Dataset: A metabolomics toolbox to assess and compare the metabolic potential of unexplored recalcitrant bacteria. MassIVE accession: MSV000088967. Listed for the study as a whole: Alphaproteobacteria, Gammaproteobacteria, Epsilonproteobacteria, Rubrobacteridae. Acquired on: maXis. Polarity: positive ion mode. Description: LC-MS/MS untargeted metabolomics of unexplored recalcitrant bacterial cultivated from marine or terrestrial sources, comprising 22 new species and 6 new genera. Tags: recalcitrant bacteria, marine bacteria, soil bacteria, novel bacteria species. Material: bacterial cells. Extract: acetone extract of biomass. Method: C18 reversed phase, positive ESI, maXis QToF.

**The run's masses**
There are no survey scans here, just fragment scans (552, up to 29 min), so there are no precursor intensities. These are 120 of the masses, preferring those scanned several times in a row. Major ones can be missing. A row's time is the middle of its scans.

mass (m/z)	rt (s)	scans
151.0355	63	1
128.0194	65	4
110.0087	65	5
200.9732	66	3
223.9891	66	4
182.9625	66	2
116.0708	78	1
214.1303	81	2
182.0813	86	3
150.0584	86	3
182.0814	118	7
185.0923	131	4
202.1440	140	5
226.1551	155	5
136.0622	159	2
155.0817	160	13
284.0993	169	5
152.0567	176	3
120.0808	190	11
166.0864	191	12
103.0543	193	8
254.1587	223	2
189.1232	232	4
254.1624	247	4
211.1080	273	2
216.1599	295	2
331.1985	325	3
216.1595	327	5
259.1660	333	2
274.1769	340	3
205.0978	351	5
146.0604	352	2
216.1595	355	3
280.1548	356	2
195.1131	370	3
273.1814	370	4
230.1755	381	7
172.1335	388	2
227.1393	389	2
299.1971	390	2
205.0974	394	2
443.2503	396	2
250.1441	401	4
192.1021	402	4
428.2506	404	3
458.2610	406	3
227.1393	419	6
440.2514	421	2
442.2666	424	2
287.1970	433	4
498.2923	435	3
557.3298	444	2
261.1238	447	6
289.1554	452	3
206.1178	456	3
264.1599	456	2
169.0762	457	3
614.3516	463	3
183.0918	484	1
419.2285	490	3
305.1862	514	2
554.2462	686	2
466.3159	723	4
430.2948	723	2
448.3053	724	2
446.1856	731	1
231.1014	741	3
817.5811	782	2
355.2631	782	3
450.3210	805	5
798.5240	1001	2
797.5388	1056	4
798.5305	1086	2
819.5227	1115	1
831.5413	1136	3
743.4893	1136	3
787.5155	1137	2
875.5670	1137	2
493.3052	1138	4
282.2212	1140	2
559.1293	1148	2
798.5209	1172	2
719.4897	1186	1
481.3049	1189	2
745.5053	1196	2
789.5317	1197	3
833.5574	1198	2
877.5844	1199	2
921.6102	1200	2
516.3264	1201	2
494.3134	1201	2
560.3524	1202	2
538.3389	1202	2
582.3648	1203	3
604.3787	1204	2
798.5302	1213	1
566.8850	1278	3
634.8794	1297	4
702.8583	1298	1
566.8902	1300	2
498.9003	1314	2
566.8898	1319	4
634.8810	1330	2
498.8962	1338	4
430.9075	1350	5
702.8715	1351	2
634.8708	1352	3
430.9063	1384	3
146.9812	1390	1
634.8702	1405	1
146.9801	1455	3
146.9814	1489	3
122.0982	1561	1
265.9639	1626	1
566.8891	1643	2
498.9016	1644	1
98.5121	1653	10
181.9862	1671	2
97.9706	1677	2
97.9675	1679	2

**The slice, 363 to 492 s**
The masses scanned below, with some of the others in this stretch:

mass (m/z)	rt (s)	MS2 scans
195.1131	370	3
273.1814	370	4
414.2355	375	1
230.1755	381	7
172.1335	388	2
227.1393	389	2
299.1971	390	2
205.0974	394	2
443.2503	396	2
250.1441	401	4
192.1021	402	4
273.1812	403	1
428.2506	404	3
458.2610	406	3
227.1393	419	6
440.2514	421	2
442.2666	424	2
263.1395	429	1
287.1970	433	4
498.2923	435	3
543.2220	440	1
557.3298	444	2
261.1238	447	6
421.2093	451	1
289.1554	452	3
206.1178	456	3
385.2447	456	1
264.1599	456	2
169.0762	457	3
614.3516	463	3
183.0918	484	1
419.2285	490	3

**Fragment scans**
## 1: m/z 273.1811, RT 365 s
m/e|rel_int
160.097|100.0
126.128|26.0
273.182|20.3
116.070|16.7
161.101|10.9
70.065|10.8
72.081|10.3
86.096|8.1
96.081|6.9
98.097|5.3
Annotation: C13H25N2O4+; most likely C13H24N2O4 as [M+H]+. No structure assigned. Likely class: Carboxylic acids and derivatives. This scan alone may not settle the call.
Structure candidates for C13H24N2O4 [M+H]+, most likely first: 0.11 CCC(CC(C)=O)NCC(=O)NC(C(=O)O)C(C)C (in silico); 0.89 not listed
Annotated peaks: 70.065 = C4H8N+; 72.081 = C4H10N+; 86.096 = C5H12N+; 96.081 = C6H10N+; 98.097 = C6H12N+; 116.070 = C5H10NO2+; 126.128 = C8H16N+; 160.097 = C7H14NO3+; 273.182 = precursor

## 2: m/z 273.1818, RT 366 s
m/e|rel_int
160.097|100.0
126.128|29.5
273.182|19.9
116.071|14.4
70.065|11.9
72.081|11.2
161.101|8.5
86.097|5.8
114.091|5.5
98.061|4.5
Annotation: C13H25N2O4+; most likely C13H24N2O4 as [M+H]+. No structure assigned. Likely class: Carboxylic acids and derivatives. This scan alone may not settle the call.
Structure candidates for C13H24N2O4 [M+H]+, most likely first: 0.11 CCC(CC(C)=O)NCC(=O)NC(C(=O)O)C(C)C (in silico); 0.89 not listed
Annotated peaks: 70.065 = C4H8N+; 72.081 = C4H10N+; 86.097 = C5H12N+; 98.061 = C5H8NO+; 114.091 = C6H12NO+; 116.071 = C5H10NO2+; 126.128 = C8H16N+; 160.097 = C7H14NO3+; 273.182 = precursor

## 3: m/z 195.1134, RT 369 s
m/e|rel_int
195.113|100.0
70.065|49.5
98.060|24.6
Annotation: Tentatively O=C1C2CCCN2C(=O)C2CCCN12 or a related isomer (C10H14N2O2, [M+H]+).
Annotated peaks: 70.065 = C4H8N+; 98.060 = C5H8NO+ (C5H7NO lost); 195.113 = precursor

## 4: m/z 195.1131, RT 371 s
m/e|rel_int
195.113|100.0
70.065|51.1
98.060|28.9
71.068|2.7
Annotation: Composition C10H15N2O2+; not identified further.
Annotated peaks: 70.065 = C4H8N+; 98.060 = C5H8NO+ (C5H7NO lost); 195.113 = precursor

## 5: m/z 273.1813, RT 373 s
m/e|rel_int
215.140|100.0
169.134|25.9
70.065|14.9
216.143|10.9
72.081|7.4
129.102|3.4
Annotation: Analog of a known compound (CC(=O)CC(C)NCC(=O)NC(C(=O)O)C(C)C); mass difference +14.0157, +CH2. Ion C13H25N2O4+, neutral C13H24N2O4. The scaffold is a hypothesis.
Annotated peaks: 70.065 = C4H8N+; 72.081 = C4H10N+; 129.102 = C6H13N2O+; 169.134 = C9H17N2O+; 215.140 = C10H19N2O3+ (C3H6O lost)

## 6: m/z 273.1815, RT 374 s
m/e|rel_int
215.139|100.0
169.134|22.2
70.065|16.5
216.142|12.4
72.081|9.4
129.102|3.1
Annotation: C13H25N2O4+; most likely C13H24N2O4 as [M+H]+. No structure assigned. Likely class: Carboxylic acids and derivatives.
Structure candidates for C13H24N2O4 [M+H]+, most likely first: 0.13 CCC(CC(C)=O)NCC(=O)NC(C(=O)O)C(C)C (in silico); 0.87 not listed
Annotated peaks: 70.065 = C4H8N+; 72.081 = C4H10N+; 169.134 = C9H17N2O+; 215.139 = C10H19N2O3+ (C3H6O lost)

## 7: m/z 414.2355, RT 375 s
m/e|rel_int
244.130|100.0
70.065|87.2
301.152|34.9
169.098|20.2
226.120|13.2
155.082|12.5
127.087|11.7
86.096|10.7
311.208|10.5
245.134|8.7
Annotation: C18H32N5O6+; most likely C18H31N5O6 as [M+H]+. No structure assigned. Likely class: Polypeptides.
Structure candidates for C18H31N5O6 [M+H]+, most likely first: 0.22 CCC(C)C(N)C(=O)NCC(=O)N1CCCC1C(=O)NC(C)C(=O)NCC(=O)O (in silico); 0.78 not listed
Annotated peaks: 70.065 = C4H8N+; 86.096 = C5H12N+; 127.087 = C6H11N2O+; 155.082 = C7H11N2O2+; 169.098 = C8H13N2O2+; 226.120 = C10H16N3O3+; 244.130 = C10H18N3O4+; 301.152 = C12H21N4O5+; 311.208 = C15H27N4O3+

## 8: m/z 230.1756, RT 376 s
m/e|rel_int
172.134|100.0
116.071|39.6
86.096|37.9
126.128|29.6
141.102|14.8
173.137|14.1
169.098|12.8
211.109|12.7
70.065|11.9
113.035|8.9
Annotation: C12H24NO3+; most likely C12H23NO3 as [M+H]+. No structure assigned. Likely class: Carboxylic acids and derivatives.
Structure candidates for C12H23NO3 [M+H]+, most likely first: 0.08 4-methyl-2-[(2-methyl-4-oxopentan-2-yl)amino]pentanoic acid, CC(=O)CC(C)(C)NC(CC(C)C)C(=O)O; 0.05 CCC(C)C(NC(C)(C)CC(C)=O)C(=O)O (in silico); 0.87 not listed
Annotated peaks: 70.065 = C4H8N+; 86.096 = C5H12N+; 116.071 = C5H10NO2+; 126.128 = C8H16N+; 172.134 = C9H18NO2+ (C3H6O lost)

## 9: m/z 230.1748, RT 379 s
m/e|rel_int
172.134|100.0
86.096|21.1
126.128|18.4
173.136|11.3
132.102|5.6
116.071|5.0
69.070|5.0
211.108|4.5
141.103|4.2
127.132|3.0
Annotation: C12H24NO3+; most likely C12H23NO3 as [M+H]+. No structure assigned. Likely class: Carboxylic acids and derivatives.
Structure candidates for C12H23NO3 [M+H]+, most likely first: 0.08 4-methyl-2-[(2-methyl-4-oxopentan-2-yl)amino]pentanoic acid, CC(=O)CC(C)(C)NC(CC(C)C)C(=O)O; 0.05 CCC(C)C(NC(C)(C)CC(C)=O)C(=O)O (in silico); 0.87 not listed
Annotated peaks: 69.070 = C5H9+; 86.096 = C5H12N+; 116.071 = C5H10NO2+; 126.128 = C8H16N+; 132.102 = C6H14NO2+ (C6H10O lost); 172.134 = C9H18NO2+ (C3H6O lost)

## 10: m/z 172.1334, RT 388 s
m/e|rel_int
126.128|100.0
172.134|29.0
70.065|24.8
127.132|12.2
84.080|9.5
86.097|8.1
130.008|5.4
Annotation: C9H18NO2+; most likely C9H17NO2 as [M+H]+. No structure assigned. Likely class: Carboxylic acids and derivatives.
Structure candidates for C9H17NO2 [M+H]+, most likely first: 0.07 2-(cyclopropylamino)-4-methylpentanoic acid, CC(C)CC(NC1CC1)C(=O)O; 0.07 4-methyl-2-(prop-2-enylamino)pentanoic acid, C=CCNC(CC(C)C)C(=O)O; 0.06 3-methyl-2-(prop-2-enylamino)pentanoic acid, C=CCNC(C(=O)O)C(C)CC; 0.05 2-(cyclopropylamino)-3-methylpentanoic acid, CCC(C)C(NC1CC1)C(=O)O; 0.75 not listed
Annotated peaks: 70.065 = C4H8N+; 84.080 = C5H10N+ (C4H8O2 lost); 86.097 = C5H12N+ (C4H6O2 lost); 126.128 = C8H16N+ (CH2O2 lost); 172.134 = precursor

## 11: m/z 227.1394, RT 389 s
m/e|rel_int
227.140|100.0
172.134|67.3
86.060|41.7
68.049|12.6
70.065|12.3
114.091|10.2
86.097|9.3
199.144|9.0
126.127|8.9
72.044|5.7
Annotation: Tentatively cyclo(L-Leu-L-4-Hyp), CC(C)CC1NC(=O)C2CC(O)CN2C1=O or a related isomer (C11H18N2O3, [M+H]+). Likely class: Carboxylic acids and derivatives.
Structure candidates for C11H18N2O3 [M+H]+, most likely first: 0.20 cyclo(L-Leu-L-4-Hyp), CC(C)CC1NC(=O)C2CC(O)CN2C1=O; 0.10 CC(C)CC1NC(=O)C2C(O)CCN2C1=O; 0.04 CC(C)CC1N=C(O)C2CCC(O)N2C1=O; 0.03 CCC(C)C1NC(=O)C2CCC(O)N2C1=O; 0.63 not listed
Annotated peaks: 68.049 = C4H6N+; 70.065 = C4H8N+; 72.044 = C3H6NO+; 86.060 = C4H8NO+; 86.097 = C5H12N+; 114.091 = C6H12NO+; 126.127 = C8H16N+; 172.134 = C9H18NO2+ (C2HNO lost); 199.144 = C10H19N2O2+ (CO lost); 227.140 = precursor

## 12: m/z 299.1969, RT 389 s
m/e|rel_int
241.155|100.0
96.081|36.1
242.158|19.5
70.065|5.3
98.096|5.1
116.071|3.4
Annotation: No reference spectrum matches. Candidate ion formulas, none certain: C15H27N2O4+ 0.58. Top candidate: [M+H]+ of C15H26N2O4. If C15H27N2O4+: assigned ions: 241.155 C12H21N2O3+, 98.096 C6H12N+, 96.081 C6H10N+, 70.065 C4H8N+.

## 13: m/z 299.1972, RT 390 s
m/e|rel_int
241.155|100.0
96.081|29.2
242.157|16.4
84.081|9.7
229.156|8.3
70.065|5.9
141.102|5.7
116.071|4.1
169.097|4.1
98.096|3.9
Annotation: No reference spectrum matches. Candidate ion formulas, none certain: C15H27N2O4+ 0.64. Top candidate: [M+H]+ of C15H26N2O4. If C15H27N2O4+: assigned product ions: 241.155 C12H21N2O3+, 229.156 C11H21N2O3+, 169.097 C8H13N2O2+, 141.102 C7H13N2O+, 116.071 C5H10NO2+, 96.081 C6H10N+, 84.081 C5H10N+, 70.065 C4H8N+.

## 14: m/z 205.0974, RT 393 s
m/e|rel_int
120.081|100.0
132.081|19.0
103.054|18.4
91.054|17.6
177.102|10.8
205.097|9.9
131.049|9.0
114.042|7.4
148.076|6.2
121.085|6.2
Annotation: Tentatively O=C1CNC(=O)C(Cc2ccccc2)N1 or a related isomer (C11H12N2O2, [M+H]+). Likely class: Carboxylic acids and derivatives.
Annotated peaks: 91.054 = C7H7+; 103.054 = C8H7+; 120.081 = C8H10N+ (C3H3NO2 lost); 131.049 = C9H7O+ (C2H6N2O lost); 132.081 = C9H10N+ (C2H3NO2 lost); 148.076 = C9H10NO+ (C2H3NO lost); 177.102 = C10H13N2O+ (CO lost); 205.097 = precursor

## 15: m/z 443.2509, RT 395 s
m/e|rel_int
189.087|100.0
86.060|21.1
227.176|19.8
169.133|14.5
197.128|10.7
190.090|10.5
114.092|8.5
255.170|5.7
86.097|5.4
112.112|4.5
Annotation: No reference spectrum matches. Candidate ion formulas, none certain: C20H35N4O7+ 0.14. Low-mass fragments fit 86.097 C5H12N+, 86.060 C4H8NO+.

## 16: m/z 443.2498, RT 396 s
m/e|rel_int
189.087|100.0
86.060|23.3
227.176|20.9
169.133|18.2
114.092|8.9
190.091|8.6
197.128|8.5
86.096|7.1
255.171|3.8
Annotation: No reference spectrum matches. Candidate ion formulas, none certain: C20H35N4O7+ 0.13. Low-mass fragments fit 86.096 C5H12N+, 86.060 C4H8NO+.

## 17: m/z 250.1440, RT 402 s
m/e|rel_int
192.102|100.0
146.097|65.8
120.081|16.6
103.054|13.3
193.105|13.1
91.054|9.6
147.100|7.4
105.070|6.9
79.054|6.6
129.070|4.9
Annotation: Composition C14H20NO3+; not identified further. Likely class: Carboxylic acids and derivatives.
Annotated peaks: 79.054 = C6H7+; 91.054 = C7H7+; 103.054 = C8H7+; 105.070 = C8H9+; 120.081 = C8H10N+; 129.070 = C10H9+; 146.097 = C10H12N+; 192.102 = C11H14NO2+ (C3H6O lost)

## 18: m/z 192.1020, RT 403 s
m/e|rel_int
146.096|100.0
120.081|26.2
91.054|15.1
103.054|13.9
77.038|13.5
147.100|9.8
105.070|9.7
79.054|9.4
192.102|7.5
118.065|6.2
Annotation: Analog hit: 2-Hydroxy-N-phenylpropanamide | CC(O)C(=O)Nc1ccccc1 | [M+H]+ | delta +26.0157 | +C2H2. Formula C11H13NO2, [M+H]+. Treat the relationship as a lead only.
Annotated peaks: 77.038 = C6H5+; 79.054 = C6H7+; 91.054 = C7H7+; 103.054 = C8H7+ (C3H7NO2 lost); 105.070 = C8H9+ (C3H5NO2 lost); 118.065 = C8H8N+ (C3H6O2 lost); 120.081 = C8H10N+ (C3H4O2 lost); 146.096 = C10H12N+ (CH2O2 lost); 192.102 = precursor

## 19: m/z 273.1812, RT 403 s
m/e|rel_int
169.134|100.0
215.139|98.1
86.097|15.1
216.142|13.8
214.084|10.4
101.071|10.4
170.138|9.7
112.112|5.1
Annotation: C13H25N2O4+; most likely C13H24N2O4 as [M+H]+. No structure assigned. Likely class: Carboxylic acids and derivatives.
Structure candidates for C13H24N2O4 [M+H]+, most likely first: 0.13 CCC(CC(C)=O)NCC(=O)NC(C(=O)O)C(C)C (in silico); 0.87 not listed
Annotated peaks: 86.097 = C5H12N+; 101.071 = C4H9N2O+; 112.112 = C7H14N+; 169.134 = C9H17N2O+; 215.139 = C10H19N2O3+ (C3H6O lost)

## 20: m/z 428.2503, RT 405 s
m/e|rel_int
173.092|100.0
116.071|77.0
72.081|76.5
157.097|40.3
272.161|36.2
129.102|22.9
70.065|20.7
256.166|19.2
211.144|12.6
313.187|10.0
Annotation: C19H34N5O6+; most likely C19H33N5O6 as [M+H]+. No structure assigned. Likely class: Polypeptides.
Structure candidates for C19H33N5O6 [M+H]+, most likely first: 0.17 CC(C)C(NC(=O)CN)C(=O)NC(C(=O)NCC(=O)N1CCCC1C(=O)O)C(C)C (in silico); 0.05 CC(C)C(N)C(=O)NCC(=O)NC(C(=O)NCC(=O)N1CCCC1C(=O)O)C(C)C (in silico); 0.78 not listed
Annotated peaks: 70.065 = C4H8N+; 72.081 = C4H10N+; 116.071 = C5H10NO2+; 129.102 = C6H13N2O+; 157.097 = C7H13N2O2+; 173.092 = C7H13N2O3+; 211.144 = C11H19N2O2+; 256.166 = C12H22N3O3+; 272.161 = C12H22N3O4+; 313.187 = C14H25N4O4+

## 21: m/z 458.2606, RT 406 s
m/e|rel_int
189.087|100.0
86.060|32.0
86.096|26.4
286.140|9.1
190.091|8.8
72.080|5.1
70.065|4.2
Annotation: C20H36N5O7+; most likely C20H35N5O7 as [M+H]+. No structure assigned.
Annotated peaks: 70.065 = C4H8N+; 72.080 = C4H10N+; 86.060 = C4H8NO+; 86.096 = C5H12N+; 189.087 = C7H13N2O4+; 286.140 = C12H20N3O5+

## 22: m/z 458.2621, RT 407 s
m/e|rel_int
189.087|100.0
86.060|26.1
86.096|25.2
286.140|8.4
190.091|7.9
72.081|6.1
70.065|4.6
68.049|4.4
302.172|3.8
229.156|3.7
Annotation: C20H36N5O7+; most likely C20H35N5O7 as [M+H]+. No structure assigned.
Annotated peaks: 68.049 = C4H6N+; 70.065 = C4H8N+; 72.081 = C4H10N+; 86.060 = C4H8NO+; 86.096 = C5H12N+; 189.087 = C7H13N2O4+; 286.140 = C12H20N3O5+

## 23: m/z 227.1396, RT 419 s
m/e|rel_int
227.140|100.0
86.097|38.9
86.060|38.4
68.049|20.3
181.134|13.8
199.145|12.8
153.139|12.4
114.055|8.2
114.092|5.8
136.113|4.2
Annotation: C11H19N2O3+; most likely C11H18N2O3 as [M+H]+. No structure assigned. Likely class: Carboxylic acids and derivatives.
Structure candidates for C11H18N2O3 [M+H]+, most likely first: 0.27 CC(C)CC1NC(=O)C2C(O)CCN2C1=O; 0.12 cyclo(L-Leu-L-4-Hyp), CC(C)CC1NC(=O)C2CC(O)CN2C1=O; 0.09 cyclo(2-Hydroxy-Pro-Leu), CC(C)CC1NC(=O)C2(O)CCCN2C1=O; 0.06 CCC(C)C1NC(=O)C2C(O)CCN2C1=O; 0.06 CC(C)CC1N=C(O)C2CCC(O)N2C1=O; 0.40 not listed
Annotated peaks: 68.049 = C4H6N+; 86.060 = C4H8NO+; 86.097 = C5H12N+; 114.055 = C5H8NO2+; 114.092 = C6H12NO+; 136.113 = C9H14N+ (C2H5NO3 lost); 153.139 = C9H17N2+ (C2H2O3 lost); 181.134 = C10H17N2O+ (CH2O2 lost); 199.145 = C10H19N2O2+ (CO lost); 227.140 = precursor

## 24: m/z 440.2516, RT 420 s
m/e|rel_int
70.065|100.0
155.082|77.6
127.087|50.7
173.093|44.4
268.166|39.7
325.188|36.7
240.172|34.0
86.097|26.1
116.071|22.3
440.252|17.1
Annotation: Tentatively CC(C)CC(NC(=O)C1CCCN1C(=O)CN)C(=O)NCC(=O)N1CCCC1C(=O)O or a related isomer (C20H33N5O6, [M+H]+). Likely class: Polypeptides.
Annotated peaks: 70.065 = C4H8N+; 86.097 = C5H12N+; 116.071 = C5H10NO2+; 127.087 = C6H11N2O+; 155.082 = C7H11N2O2+; 173.093 = C7H13N2O3+; 240.172 = C12H22N3O2+; 268.166 = C13H22N3O3+; 325.188 = C15H25N4O4+; 440.252 = precursor

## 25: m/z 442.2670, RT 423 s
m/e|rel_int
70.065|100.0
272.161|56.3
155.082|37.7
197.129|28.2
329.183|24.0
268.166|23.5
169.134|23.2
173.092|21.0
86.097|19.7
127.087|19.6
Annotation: Tentatively CCC(C)C(N)C(=O)N1CCCC1C(=O)NCC(=O)NC(C(=O)NCC(=O)O)C(C)C or a related isomer (C20H35N5O6, [M+H]+). Likely class: Polypeptides.
Annotated peaks: 70.065 = C4H8N+; 86.097 = C5H12N+; 127.087 = C6H11N2O+; 155.082 = C7H11N2O2+; 169.134 = C9H17N2O+; 173.092 = C7H13N2O3+; 197.129 = C10H17N2O2+; 268.166 = C13H22N3O3+; 272.161 = C12H22N3O4+; 329.183 = C14H25N4O5+

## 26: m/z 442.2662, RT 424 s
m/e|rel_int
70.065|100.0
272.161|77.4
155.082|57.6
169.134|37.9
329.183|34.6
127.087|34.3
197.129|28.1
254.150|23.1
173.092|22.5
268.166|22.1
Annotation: Tentatively CCC(C)C(N)C(=O)N1CCCC1C(=O)NCC(=O)NC(C(=O)NCC(=O)O)C(C)C or a related isomer (C20H35N5O6, [M+H]+). Likely class: Polypeptides.
Annotated peaks: 70.065 = C4H8N+; 127.087 = C6H11N2O+; 155.082 = C7H11N2O2+; 169.134 = C9H17N2O+; 173.092 = C7H13N2O3+; 197.129 = C10H17N2O2+; 254.150 = C12H20N3O3+; 268.166 = C13H22N3O3+; 272.161 = C12H22N3O4+; 329.183 = C14H25N4O5+

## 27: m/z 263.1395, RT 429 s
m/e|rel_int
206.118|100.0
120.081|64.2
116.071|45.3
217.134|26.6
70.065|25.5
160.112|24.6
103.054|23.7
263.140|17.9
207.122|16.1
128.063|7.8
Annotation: Composition C14H19N2O3+; not identified further. Likely class: Carboxylic acids and derivatives.
Annotated peaks: 70.065 = C4H8N+; 103.054 = C8H7+; 116.071 = C5H10NO2+; 120.081 = C8H10N+; 160.112 = C11H14N+; 206.118 = C12H16NO2+ (C2H3NO lost); 217.134 = C13H17N2O+ (CH2O2 lost); 263.140 = precursor

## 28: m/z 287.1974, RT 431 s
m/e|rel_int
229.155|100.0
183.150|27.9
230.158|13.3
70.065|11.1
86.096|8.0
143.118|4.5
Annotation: C14H27N2O4+; most likely C14H26N2O4 as [M+H]+. No structure assigned. Likely class: Carboxylic acids and derivatives.
Annotated peaks: 70.065 = C4H8N+; 86.096 = C5H12N+; 143.118 = C7H15N2O+; 183.150 = C10H19N2O+; 229.155 = C11H21N2O3+ (C3H6O lost)

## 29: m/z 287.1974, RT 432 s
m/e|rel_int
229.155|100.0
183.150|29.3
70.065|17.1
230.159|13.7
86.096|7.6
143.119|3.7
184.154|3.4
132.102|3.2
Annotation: C14H27N2O4+; most likely C14H26N2O4 as [M+H]+. No structure assigned. Likely class: Carboxylic acids and derivatives.
Annotated peaks: 70.065 = C4H8N+; 86.096 = C5H12N+; 183.150 = C10H19N2O+; 229.155 = C11H21N2O3+ (C3H6O lost)

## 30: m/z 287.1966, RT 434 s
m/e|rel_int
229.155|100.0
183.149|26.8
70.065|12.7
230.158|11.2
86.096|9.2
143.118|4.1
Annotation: C14H27N2O4+; most likely C14H26N2O4 as [M+H]+. No structure assigned. Likely class: Carboxylic acids and derivatives.
Annotated peaks: 70.065 = C4H8N+; 86.096 = C5H12N+; 143.118 = C7H15N2O+; 183.149 = C10H19N2O+; 229.155 = C11H21N2O3+ (C3H6O lost)

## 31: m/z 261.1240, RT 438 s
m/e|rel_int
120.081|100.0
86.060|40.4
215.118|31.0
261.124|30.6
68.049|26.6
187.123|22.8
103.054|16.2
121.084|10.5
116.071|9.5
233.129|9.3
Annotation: Likely cyclo(-L-Phe-D-6-Hyp), O=C1C(Cc2ccccc2)N=C(O)C2(O)CCCN12 or a close isomer (C14H16N2O3, [M+H]+). Likely class: Carboxylic acids and derivatives.
Annotated peaks: 68.049 = C4H6N+; 86.060 = C4H8NO+; 103.054 = C8H7+; 116.071 = C5H10NO2+; 120.081 = C8H10N+; 187.123 = C12H15N2+ (C2H2O3 lost); 215.118 = C13H15N2O+ (CH2O2 lost); 233.129 = C13H17N2O2+ (CO lost); 261.124 = precursor

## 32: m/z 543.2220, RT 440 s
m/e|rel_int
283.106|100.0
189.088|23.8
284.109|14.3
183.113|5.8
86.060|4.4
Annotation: Tentatively cyclo(-L-Phe-D-6-Hyp), O=C1C(Cc2ccccc2)N=C(O)C2(O)CCCN12 or a related isomer (C14H16N2O3, [2M+Na]+). Likely class: Carboxylic acids and derivatives. Another ion of the same compound would help confirm this.
Annotated peaks: 86.060 = C4H8NO+; 183.113 = C9H15N2O2+

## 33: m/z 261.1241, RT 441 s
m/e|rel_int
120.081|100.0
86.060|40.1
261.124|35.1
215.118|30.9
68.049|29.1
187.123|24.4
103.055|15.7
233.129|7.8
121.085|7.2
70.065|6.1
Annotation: Likely cyclo(-L-Phe-D-6-Hyp), O=C1C(Cc2ccccc2)N=C(O)C2(O)CCCN12 or a close isomer (C14H16N2O3, [M+H]+). Likely class: Carboxylic acids and derivatives.
Annotated peaks: 68.049 = C4H6N+; 70.065 = C4H8N+; 86.060 = C4H8NO+; 103.055 = C8H7+; 120.081 = C8H10N+; 187.123 = C12H15N2+ (C2H2O3 lost); 215.118 = C13H15N2O+ (CH2O2 lost); 233.129 = C13H17N2O2+ (CO lost); 261.124 = precursor

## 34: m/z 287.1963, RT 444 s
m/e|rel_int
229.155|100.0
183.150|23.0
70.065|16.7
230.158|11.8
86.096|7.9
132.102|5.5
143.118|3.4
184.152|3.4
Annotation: C14H27N2O4+; most likely C14H26N2O4 as [M+H]+. No structure assigned. Likely class: Carboxylic acids and derivatives.
Annotated peaks: 70.065 = C4H8N+; 86.096 = C5H12N+; 132.102 = C6H14NO2+; 183.150 = C10H19N2O+; 229.155 = C11H21N2O3+ (C3H6O lost)

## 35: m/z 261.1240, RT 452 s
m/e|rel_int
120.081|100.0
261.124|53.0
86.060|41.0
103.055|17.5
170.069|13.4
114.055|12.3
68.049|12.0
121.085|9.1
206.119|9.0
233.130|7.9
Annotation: Tentatively cyclo(Phe-4-Hyp), O=C1C(Cc2ccccc2)N=C(O)C2CC(O)CN12 or a related isomer (C14H16N2O3, [M+H]+). Likely class: Carboxylic acids and derivatives.
Structure candidates for C14H16N2O3 [M+H]+, most likely first: 0.35 cyclo(Phe-4-Hyp), O=C1C(Cc2ccccc2)N=C(O)C2CC(O)CN12; 0.29 cyclo(-L-Phe-D-6-Hyp), O=C1C(Cc2ccccc2)N=C(O)C2(O)CCCN12; 0.04 3S-hydroxylcyclo(S-Pro-S-Phe), O=C1NC(Cc2ccccc2)C(=O)N2C(O)CCC12; 0.32 not listed
Annotated peaks: 68.049 = C4H6N+; 86.060 = C4H8NO+; 103.055 = C8H7+; 114.055 = C5H8NO2+; 120.081 = C8H10N+; 206.119 = C12H16NO2+ (C2HNO lost); 233.130 = C13H17N2O2+ (CO lost); 261.124 = precursor

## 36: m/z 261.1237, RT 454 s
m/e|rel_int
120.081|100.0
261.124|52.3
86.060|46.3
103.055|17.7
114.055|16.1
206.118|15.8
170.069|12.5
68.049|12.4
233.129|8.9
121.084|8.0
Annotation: Likely cyclo(Phe-4-Hyp), O=C1C(Cc2ccccc2)N=C(O)C2CC(O)CN12 (C14H16N2O3, [M+H]+). Likely class: Carboxylic acids and derivatives.
Structure candidates for C14H16N2O3 [M+H]+, most likely first: 0.71 cyclo(Phe-4-Hyp), O=C1C(Cc2ccccc2)N=C(O)C2CC(O)CN12; 0.10 cyclo(-L-Phe-D-6-Hyp), O=C1C(Cc2ccccc2)N=C(O)C2(O)CCCN12; 0.19 not listed
Annotated peaks: 68.049 = C4H6N+; 86.060 = C4H8NO+; 103.055 = C8H7+; 114.055 = C5H8NO2+; 120.081 = C8H10N+ phenylalanine immonium; 206.118 = C12H16NO2+ (C2HNO lost); 233.129 = C13H17N2O2+ (CO lost); 261.124 = precursor

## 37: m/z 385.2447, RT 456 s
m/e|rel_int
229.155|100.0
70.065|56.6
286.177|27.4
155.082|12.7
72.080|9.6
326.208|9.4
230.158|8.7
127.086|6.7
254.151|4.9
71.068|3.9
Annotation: C18H33N4O5+; most likely C18H32N4O5 as [M+H]+. No structure assigned. Likely class: Polypeptides. This scan alone may not settle the call.
Structure candidates for C18H32N4O5 [M+H]+, most likely first: 0.11 CCC(C)C(NC(=O)C1CCCN1)C(=O)NC(C(=O)NCC(=O)O)C(C)C (in silico); 0.06 CC(C)CC(NC(=O)C1CCCN1)C(=O)NC(C(=O)NCC(=O)O)C(C)C (in silico); 0.83 not listed
Annotated peaks: 70.065 = C4H8N+; 72.080 = C4H10N+; 127.086 = C6H11N2O+; 155.082 = C7H11N2O2+; 229.155 = C11H21N2O3+; 254.151 = C12H20N3O3+; 286.177 = C13H24N3O4+ (C5H9NO lost); 326.208 = C16H28N3O4+ (C2H5NO lost)

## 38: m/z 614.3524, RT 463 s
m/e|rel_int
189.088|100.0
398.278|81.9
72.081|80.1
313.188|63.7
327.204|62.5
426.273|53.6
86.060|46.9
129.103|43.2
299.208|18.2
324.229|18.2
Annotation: C27H48N7O9+; most likely C27H47N7O9 as [M+H]+. No structure assigned.
Annotated peaks: 72.081 = C4H10N+; 86.060 = C4H8NO+; 129.103 = C6H13N2O+; 299.208 = C14H27N4O3+; 324.229 = C17H30N3O3+

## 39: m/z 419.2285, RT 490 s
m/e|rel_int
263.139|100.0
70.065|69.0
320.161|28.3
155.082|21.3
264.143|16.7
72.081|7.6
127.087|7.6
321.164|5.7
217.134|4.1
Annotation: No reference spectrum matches. Candidate ion formulas, none certain: C21H31N4O5+ 0.09. Low-mass fragments fit 72.081 C4H10N+, 70.065 C4H8N+.

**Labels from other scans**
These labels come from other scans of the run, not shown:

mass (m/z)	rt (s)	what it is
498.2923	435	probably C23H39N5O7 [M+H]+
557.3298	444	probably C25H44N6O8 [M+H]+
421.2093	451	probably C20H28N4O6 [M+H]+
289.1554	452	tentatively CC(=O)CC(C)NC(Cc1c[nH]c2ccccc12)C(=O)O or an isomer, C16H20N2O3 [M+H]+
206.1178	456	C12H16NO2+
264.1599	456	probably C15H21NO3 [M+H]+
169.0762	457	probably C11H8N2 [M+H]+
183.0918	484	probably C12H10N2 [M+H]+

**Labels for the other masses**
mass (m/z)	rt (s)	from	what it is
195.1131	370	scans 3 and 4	tentatively O=C1C2CCCN2C(=O)C2CCCN12 or an isomer, C10H14N2O2 [M+H]+
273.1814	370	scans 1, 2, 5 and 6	probably C13H24N2O4 [M+H]+
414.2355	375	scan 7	probably C18H31N5O6 [M+H]+
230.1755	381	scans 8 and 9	probably C12H23NO3 [M+H]+
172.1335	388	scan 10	probably C9H17NO2 [M+H]+
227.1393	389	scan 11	tentatively cyclo(L-Leu-L-4-Hyp) or an isomer, C11H18N2O3 [M+H]+
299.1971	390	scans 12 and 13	no label
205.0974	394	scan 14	tentatively O=C1CNC(=O)C(Cc2ccccc2)N1 or an isomer, C11H12N2O2 [M+H]+
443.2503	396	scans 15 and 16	no label
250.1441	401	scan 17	C14H20NO3+
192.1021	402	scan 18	probably C11H13NO2 [M+H]+
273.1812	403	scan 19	probably C13H24N2O4 [M+H]+
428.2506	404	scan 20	probably C19H33N5O6 [M+H]+
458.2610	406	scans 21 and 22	probably C20H35N5O7 [M+H]+
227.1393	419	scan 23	probably C11H18N2O3 [M+H]+
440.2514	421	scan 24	tentatively CC(C)CC(NC(=O)C1CCCN1C(=O)CN)C(=O)NCC(=O)N1CCCC1C(=O)O or an isomer, C20H33N5O6 [M+H]+
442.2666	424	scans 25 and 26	tentatively CCC(C)C(N)C(=O)N1CCCC1C(=O)NCC(=O)NC(C(=O)NCC(=O)O)C(C)C or an isomer, C20H35N5O6 [M+H]+
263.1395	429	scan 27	C14H19N2O3+
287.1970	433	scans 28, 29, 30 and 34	probably C14H26N2O4 [M+H]+
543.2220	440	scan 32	tentatively cyclo(-L-Phe-D-6-Hyp) or an isomer, C14H16N2O3 [2M+Na]+
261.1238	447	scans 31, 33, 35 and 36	likely cyclo(-L-Phe-D-6-Hyp) or an isomer, C14H16N2O3 [M+H]+
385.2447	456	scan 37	probably C18H32N4O5 [M+H]+
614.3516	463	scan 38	probably C27H47N7O9 [M+H]+
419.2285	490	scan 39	no label